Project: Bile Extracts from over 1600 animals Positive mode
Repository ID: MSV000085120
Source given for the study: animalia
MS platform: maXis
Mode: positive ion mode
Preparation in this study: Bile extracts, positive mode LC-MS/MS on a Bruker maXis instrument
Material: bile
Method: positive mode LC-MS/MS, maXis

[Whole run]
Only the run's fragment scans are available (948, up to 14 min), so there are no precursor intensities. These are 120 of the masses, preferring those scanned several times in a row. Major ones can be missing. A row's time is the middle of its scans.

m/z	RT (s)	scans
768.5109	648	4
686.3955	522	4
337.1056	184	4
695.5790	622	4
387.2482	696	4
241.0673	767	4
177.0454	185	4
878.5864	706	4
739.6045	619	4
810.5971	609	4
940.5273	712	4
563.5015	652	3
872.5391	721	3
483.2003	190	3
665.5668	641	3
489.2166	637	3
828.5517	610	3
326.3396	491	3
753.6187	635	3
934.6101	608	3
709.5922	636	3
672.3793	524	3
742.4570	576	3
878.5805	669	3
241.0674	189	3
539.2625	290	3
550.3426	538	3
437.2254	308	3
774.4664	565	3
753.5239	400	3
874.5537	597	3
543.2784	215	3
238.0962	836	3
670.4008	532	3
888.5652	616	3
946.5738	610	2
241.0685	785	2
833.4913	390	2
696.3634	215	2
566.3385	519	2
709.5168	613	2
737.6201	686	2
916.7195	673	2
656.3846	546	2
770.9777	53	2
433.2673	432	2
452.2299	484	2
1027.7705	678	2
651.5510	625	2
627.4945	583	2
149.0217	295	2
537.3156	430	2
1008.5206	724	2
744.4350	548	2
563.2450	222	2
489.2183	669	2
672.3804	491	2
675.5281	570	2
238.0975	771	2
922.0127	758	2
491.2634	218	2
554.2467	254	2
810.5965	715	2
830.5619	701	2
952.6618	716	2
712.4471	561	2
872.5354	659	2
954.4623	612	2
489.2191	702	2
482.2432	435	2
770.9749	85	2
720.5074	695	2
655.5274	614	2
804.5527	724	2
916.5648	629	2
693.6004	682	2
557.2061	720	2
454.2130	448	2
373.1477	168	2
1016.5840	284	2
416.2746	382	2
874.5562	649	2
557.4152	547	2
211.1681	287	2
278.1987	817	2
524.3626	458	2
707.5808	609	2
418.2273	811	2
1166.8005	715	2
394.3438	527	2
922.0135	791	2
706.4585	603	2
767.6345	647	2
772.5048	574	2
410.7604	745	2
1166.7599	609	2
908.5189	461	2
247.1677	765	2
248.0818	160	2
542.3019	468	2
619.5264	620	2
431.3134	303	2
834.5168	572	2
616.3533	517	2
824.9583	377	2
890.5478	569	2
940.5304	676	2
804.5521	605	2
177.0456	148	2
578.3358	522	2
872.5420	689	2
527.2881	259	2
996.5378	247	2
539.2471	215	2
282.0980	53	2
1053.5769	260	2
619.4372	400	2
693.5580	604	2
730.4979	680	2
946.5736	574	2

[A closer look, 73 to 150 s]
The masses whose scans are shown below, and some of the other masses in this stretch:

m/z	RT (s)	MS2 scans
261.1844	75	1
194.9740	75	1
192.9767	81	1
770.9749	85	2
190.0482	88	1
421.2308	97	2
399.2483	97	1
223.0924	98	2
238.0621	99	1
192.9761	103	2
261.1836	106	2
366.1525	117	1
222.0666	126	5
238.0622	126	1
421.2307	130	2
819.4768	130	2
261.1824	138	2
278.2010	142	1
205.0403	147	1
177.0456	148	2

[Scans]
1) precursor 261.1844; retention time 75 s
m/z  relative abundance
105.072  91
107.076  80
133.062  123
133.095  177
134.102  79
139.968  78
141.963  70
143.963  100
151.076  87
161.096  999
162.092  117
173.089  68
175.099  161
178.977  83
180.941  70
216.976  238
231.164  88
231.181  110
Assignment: Ion formula probably C17H25O2+. A better scan would help confirm this.

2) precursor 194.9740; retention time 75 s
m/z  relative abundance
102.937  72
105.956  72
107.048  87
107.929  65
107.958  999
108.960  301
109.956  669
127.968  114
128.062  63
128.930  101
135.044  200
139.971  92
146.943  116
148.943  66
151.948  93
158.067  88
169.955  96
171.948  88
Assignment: Reads as inorganic or metal-containing ion.

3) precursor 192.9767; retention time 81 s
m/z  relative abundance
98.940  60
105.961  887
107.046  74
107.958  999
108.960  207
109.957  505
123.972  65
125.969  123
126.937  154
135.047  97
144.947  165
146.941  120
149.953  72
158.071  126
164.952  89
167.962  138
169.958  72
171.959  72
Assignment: Reads as inorganic or metal-containing ion.

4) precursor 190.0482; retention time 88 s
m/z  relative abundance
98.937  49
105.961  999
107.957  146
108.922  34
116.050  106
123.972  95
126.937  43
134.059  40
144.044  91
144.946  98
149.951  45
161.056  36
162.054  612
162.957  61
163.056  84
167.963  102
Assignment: Ion formula C10H8NO3+; adduct and structure open. A better scan would help confirm this. Much of the strong signal is not assigned to this ion.

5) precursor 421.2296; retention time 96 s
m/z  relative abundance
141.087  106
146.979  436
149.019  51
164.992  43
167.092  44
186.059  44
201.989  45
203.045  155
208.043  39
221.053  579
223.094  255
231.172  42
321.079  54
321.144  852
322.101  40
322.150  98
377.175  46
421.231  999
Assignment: [M+Na]+ of C18H39O7P; best candidate, uncertain: Tri(butoxyethyl)phosphate, CCCCOCCOP(=O)(OCCOCCCC)OCCOCCCC.

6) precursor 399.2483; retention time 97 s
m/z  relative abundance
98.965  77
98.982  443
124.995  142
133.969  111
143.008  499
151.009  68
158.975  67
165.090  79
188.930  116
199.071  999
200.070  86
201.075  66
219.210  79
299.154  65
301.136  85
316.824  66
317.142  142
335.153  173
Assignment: [M+H]+ of C18H39O7P; best candidate, uncertain: Tri(butoxyethyl)phosphate, CCCCOCCOP(=O)(OCCOCCCC)OCCOCCCC. Much of the strong signal is not assigned to this ion.

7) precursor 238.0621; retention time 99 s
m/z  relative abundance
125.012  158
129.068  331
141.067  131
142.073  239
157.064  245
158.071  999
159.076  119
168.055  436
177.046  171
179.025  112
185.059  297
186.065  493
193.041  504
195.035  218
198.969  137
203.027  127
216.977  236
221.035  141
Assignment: Ion formula probably C12H13ClNO2+. The call may need more than this one scan.

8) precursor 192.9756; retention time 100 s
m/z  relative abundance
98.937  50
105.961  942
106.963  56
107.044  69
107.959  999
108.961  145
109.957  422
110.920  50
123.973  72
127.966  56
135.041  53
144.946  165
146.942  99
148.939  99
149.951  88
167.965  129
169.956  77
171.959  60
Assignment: Reads as inorganic or metal-containing ion.

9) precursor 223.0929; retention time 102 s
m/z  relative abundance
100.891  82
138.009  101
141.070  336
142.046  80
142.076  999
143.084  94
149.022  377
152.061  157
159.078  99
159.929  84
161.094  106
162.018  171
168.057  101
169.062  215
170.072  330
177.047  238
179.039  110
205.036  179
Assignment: Precursor loses 3 H2O to 169.062.

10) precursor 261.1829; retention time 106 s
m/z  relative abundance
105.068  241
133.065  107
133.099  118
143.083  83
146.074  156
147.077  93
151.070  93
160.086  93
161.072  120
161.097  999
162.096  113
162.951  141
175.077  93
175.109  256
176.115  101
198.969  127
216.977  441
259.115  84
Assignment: Ion formula probably C17H25O2+. A better scan would help confirm this. Much of the strong signal is not assigned to this ion.

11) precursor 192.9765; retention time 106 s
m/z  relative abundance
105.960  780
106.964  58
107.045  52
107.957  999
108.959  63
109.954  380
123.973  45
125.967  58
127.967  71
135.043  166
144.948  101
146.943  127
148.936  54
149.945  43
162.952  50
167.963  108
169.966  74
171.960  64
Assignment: Reads as inorganic or metal-containing ion.

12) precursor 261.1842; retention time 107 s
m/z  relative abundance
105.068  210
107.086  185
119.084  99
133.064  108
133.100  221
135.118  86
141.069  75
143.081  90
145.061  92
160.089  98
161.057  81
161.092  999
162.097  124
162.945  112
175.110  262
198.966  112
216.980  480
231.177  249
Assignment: Ion formula probably C17H25O2+. Much of the strong signal is not assigned to this ion.

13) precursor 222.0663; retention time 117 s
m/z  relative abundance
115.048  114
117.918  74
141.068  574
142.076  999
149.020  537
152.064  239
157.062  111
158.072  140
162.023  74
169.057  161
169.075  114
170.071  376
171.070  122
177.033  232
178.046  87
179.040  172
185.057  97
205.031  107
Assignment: Ion formula probably C12H13ClNO+.

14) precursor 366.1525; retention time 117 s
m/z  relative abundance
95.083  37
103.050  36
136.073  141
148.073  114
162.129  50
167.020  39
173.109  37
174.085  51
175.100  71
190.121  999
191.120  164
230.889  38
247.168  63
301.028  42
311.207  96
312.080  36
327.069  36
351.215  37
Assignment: Precursor loses C6H8O6 to 190.121. By mass alone: 174.085 C6H12N3O3+.

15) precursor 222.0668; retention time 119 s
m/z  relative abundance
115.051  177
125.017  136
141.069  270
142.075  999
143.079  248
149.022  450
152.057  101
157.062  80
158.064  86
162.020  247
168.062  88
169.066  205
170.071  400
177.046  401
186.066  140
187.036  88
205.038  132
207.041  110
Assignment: Ion formula C12H13ClNO+; adduct and structure open. A better scan would help confirm this. Much of the strong signal is not assigned to this ion.

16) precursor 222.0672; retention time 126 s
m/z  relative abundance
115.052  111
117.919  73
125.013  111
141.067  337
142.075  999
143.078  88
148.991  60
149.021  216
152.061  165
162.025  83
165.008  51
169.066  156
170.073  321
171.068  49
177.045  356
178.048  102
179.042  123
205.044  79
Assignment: Ion formula C12H13ClNO+; adduct and structure open. A better scan would help confirm this. Much of the strong signal is not assigned to this ion.

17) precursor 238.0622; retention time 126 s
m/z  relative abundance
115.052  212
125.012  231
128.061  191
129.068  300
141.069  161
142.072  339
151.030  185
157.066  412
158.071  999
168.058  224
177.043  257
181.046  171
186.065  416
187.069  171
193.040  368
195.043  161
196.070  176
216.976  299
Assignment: Ion formula probably C12H13ClNO2+.

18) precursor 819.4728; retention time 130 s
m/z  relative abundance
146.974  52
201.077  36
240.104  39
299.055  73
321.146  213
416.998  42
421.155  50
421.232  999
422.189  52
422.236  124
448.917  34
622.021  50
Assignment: Ion formula probably C36H78NaO14P2+.
Peak formulas, by exact mass:
- 321.146 C21H21O3+

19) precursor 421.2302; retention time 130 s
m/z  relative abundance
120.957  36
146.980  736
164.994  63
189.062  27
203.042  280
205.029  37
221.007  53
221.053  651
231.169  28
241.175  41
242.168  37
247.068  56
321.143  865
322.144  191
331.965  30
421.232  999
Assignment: Ion formula C18H39NaO7P+; adduct and structure open.
Peak formulas, by exact mass:
- 421.232 precursor
- 321.143 C12H27NaO6P+ loss of C6H12O
- 247.068 C8H17NaO5P+ loss of C10H22O2
- 241.175 C12H26NaO3+ loss of C6H13O4P
- 221.053 C6H15NaO5P+
- 203.042 C6H13NaO4P+
- 146.980 C2H5NaO4P+

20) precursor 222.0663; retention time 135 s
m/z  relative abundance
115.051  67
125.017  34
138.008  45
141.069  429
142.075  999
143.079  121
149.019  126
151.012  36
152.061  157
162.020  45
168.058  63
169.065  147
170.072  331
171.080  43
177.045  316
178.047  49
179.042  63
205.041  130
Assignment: Ion formula C12H13ClNO+; adduct and structure open. A better scan would help confirm this.

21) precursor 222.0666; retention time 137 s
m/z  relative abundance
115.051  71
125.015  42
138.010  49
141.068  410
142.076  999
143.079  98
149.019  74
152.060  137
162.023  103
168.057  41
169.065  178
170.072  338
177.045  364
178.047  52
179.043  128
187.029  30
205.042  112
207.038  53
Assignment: Tentatively Dehydronorketamine, NC1(c2ccccc2Cl)CCC=CC1=O or a related isomer (C12H12ClNO, [M+H]+). Class: Benzene and substituted derivatives.
Ranked candidates for C12H12ClNO [M+H]+:
- Dehydronorketamine, NC1(c2ccccc2Cl)CCC=CC1=O 44%
- not listed 56%
Peak formulas, by exact mass:
- 177.045 C11H10Cl+ loss of CH3NO
- 169.065 C9H12ClN+•
- 168.057 C9H11ClN+ loss of C3H2O
- 152.060 C12H8+•
- 142.076 C11H10+•
- 141.068 C11H9+ loss of CH4ClNO
- 138.010 C7H5ClN+ loss of C5H8O
- 125.015 C7H6Cl+ loss of C5H7NO

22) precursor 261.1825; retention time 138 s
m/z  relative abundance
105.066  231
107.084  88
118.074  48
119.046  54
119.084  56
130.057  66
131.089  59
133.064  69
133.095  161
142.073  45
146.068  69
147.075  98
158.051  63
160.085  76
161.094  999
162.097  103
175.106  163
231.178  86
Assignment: Ion formula probably C17H25O2+. A better scan would help confirm this. Much of the strong signal is not assigned to this ion.

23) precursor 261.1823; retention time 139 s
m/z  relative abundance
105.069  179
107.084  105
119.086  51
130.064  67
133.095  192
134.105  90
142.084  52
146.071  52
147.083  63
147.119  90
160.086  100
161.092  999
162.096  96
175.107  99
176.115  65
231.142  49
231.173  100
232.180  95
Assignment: Ion formula probably C17H25O2+. A better scan would help confirm this. Much of the strong signal is not assigned to this ion.

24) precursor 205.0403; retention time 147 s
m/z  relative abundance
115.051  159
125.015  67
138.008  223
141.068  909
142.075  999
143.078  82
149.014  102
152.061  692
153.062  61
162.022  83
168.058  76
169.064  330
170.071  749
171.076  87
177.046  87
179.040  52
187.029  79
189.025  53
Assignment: Ion formula C12H10ClO+; adduct and structure open.
Ranked candidates:
- Clc1ccccc1C=Cc1ccco1 as [M+H]+ (in silico) 13%
- 1-(7-chloro-1-benzofuran-2-yl)but-3-en-1-ol, C=CCC(O)c1cc2cccc(Cl)c2o1 as [M+H-H2O]+ 9%
- 2-[(E)-2-(4-chlorophenyl)ethenyl]furan, Clc1ccc(C=Cc2ccco2)cc1 as [M+H]+ 8%
- (7-chloro-1-benzofuran-2-yl)-cyclopropylmethanol, OC(c1cc2cccc(Cl)c2o1)C1CC1 as [M+H-H2O]+ 7%
- not listed 63%
Peak formulas, by exact mass:
- 187.029 C12H8Cl+ loss of H2O
- 177.046 C11H10Cl+ loss of CO
- 170.071 C12H10O+•
- 169.064 C12H9O+ loss of HCl
- 152.061 C12H8+•
- 149.014 C9H6Cl+ loss of C3H4O
- 141.068 C11H9+ loss of CHClO

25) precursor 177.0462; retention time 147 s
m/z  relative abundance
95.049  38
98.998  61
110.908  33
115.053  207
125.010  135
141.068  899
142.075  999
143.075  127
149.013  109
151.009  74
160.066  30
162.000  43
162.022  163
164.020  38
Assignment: Ion formula C11H10Cl+; adduct and structure open. May be an in-source fragment. Much of the strong signal is not assigned to this ion.

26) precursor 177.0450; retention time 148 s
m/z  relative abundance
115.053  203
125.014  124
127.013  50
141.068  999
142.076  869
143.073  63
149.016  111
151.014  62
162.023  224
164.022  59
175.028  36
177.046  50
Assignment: Ion formula C11H10Cl+; adduct and structure open. May be an in-source fragment.
Peak formulas, by exact mass:
- 177.046 precursor
- 141.068 C11H9+ loss of HCl
- 125.014 C7H6Cl+ loss of C4H4
- 115.053 C9H7+ loss of C2H3Cl

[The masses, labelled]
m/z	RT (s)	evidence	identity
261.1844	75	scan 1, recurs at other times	tentatively C17H25O2+ (perhaps background, or a peak's tail)
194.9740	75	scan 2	probably an inorganic or metal-containing ion
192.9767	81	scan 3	probably an inorganic or metal-containing ion
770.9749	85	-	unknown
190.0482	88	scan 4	probably C10H8NO3+ (the spectrum may be mixed)
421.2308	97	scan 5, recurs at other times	tentatively Tri(butoxyethyl)phosphate, C18H39O7P [M+Na]+, usually a lab contaminant (perhaps background, or a peak's tail)
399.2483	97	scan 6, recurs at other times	tentatively Tri(butoxyethyl)phosphate, C18H39O7P [M+H]+ (the spectrum may be mixed), usually a lab contaminant (perhaps background, or a peak's tail)
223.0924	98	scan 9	unknown
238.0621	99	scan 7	tentatively C12H13ClNO2+
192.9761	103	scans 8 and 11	probably an inorganic or metal-containing ion
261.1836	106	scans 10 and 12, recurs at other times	tentatively C17H25O2+ (the spectrum may be mixed) (perhaps background, or a peak's tail)
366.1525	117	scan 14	unknown
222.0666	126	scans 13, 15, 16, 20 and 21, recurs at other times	tentatively Dehydronorketamine or an isomer, C12H12ClNO [M+H]+ (perhaps background, or a peak's tail)
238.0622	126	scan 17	tentatively C12H13ClNO2+
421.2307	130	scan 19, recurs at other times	C18H39NaO7P+ (perhaps background, or a peak's tail)
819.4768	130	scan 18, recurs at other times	tentatively C36H78NaO14P2+ (perhaps background, or a peak's tail)
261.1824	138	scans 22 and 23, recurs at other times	tentatively C17H25O2+ (the spectrum may be mixed) (perhaps background, or a peak's tail)
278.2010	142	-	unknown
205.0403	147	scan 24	C12H10ClO+
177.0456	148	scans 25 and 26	probably C11H10Cl+ (the spectrum may be mixed)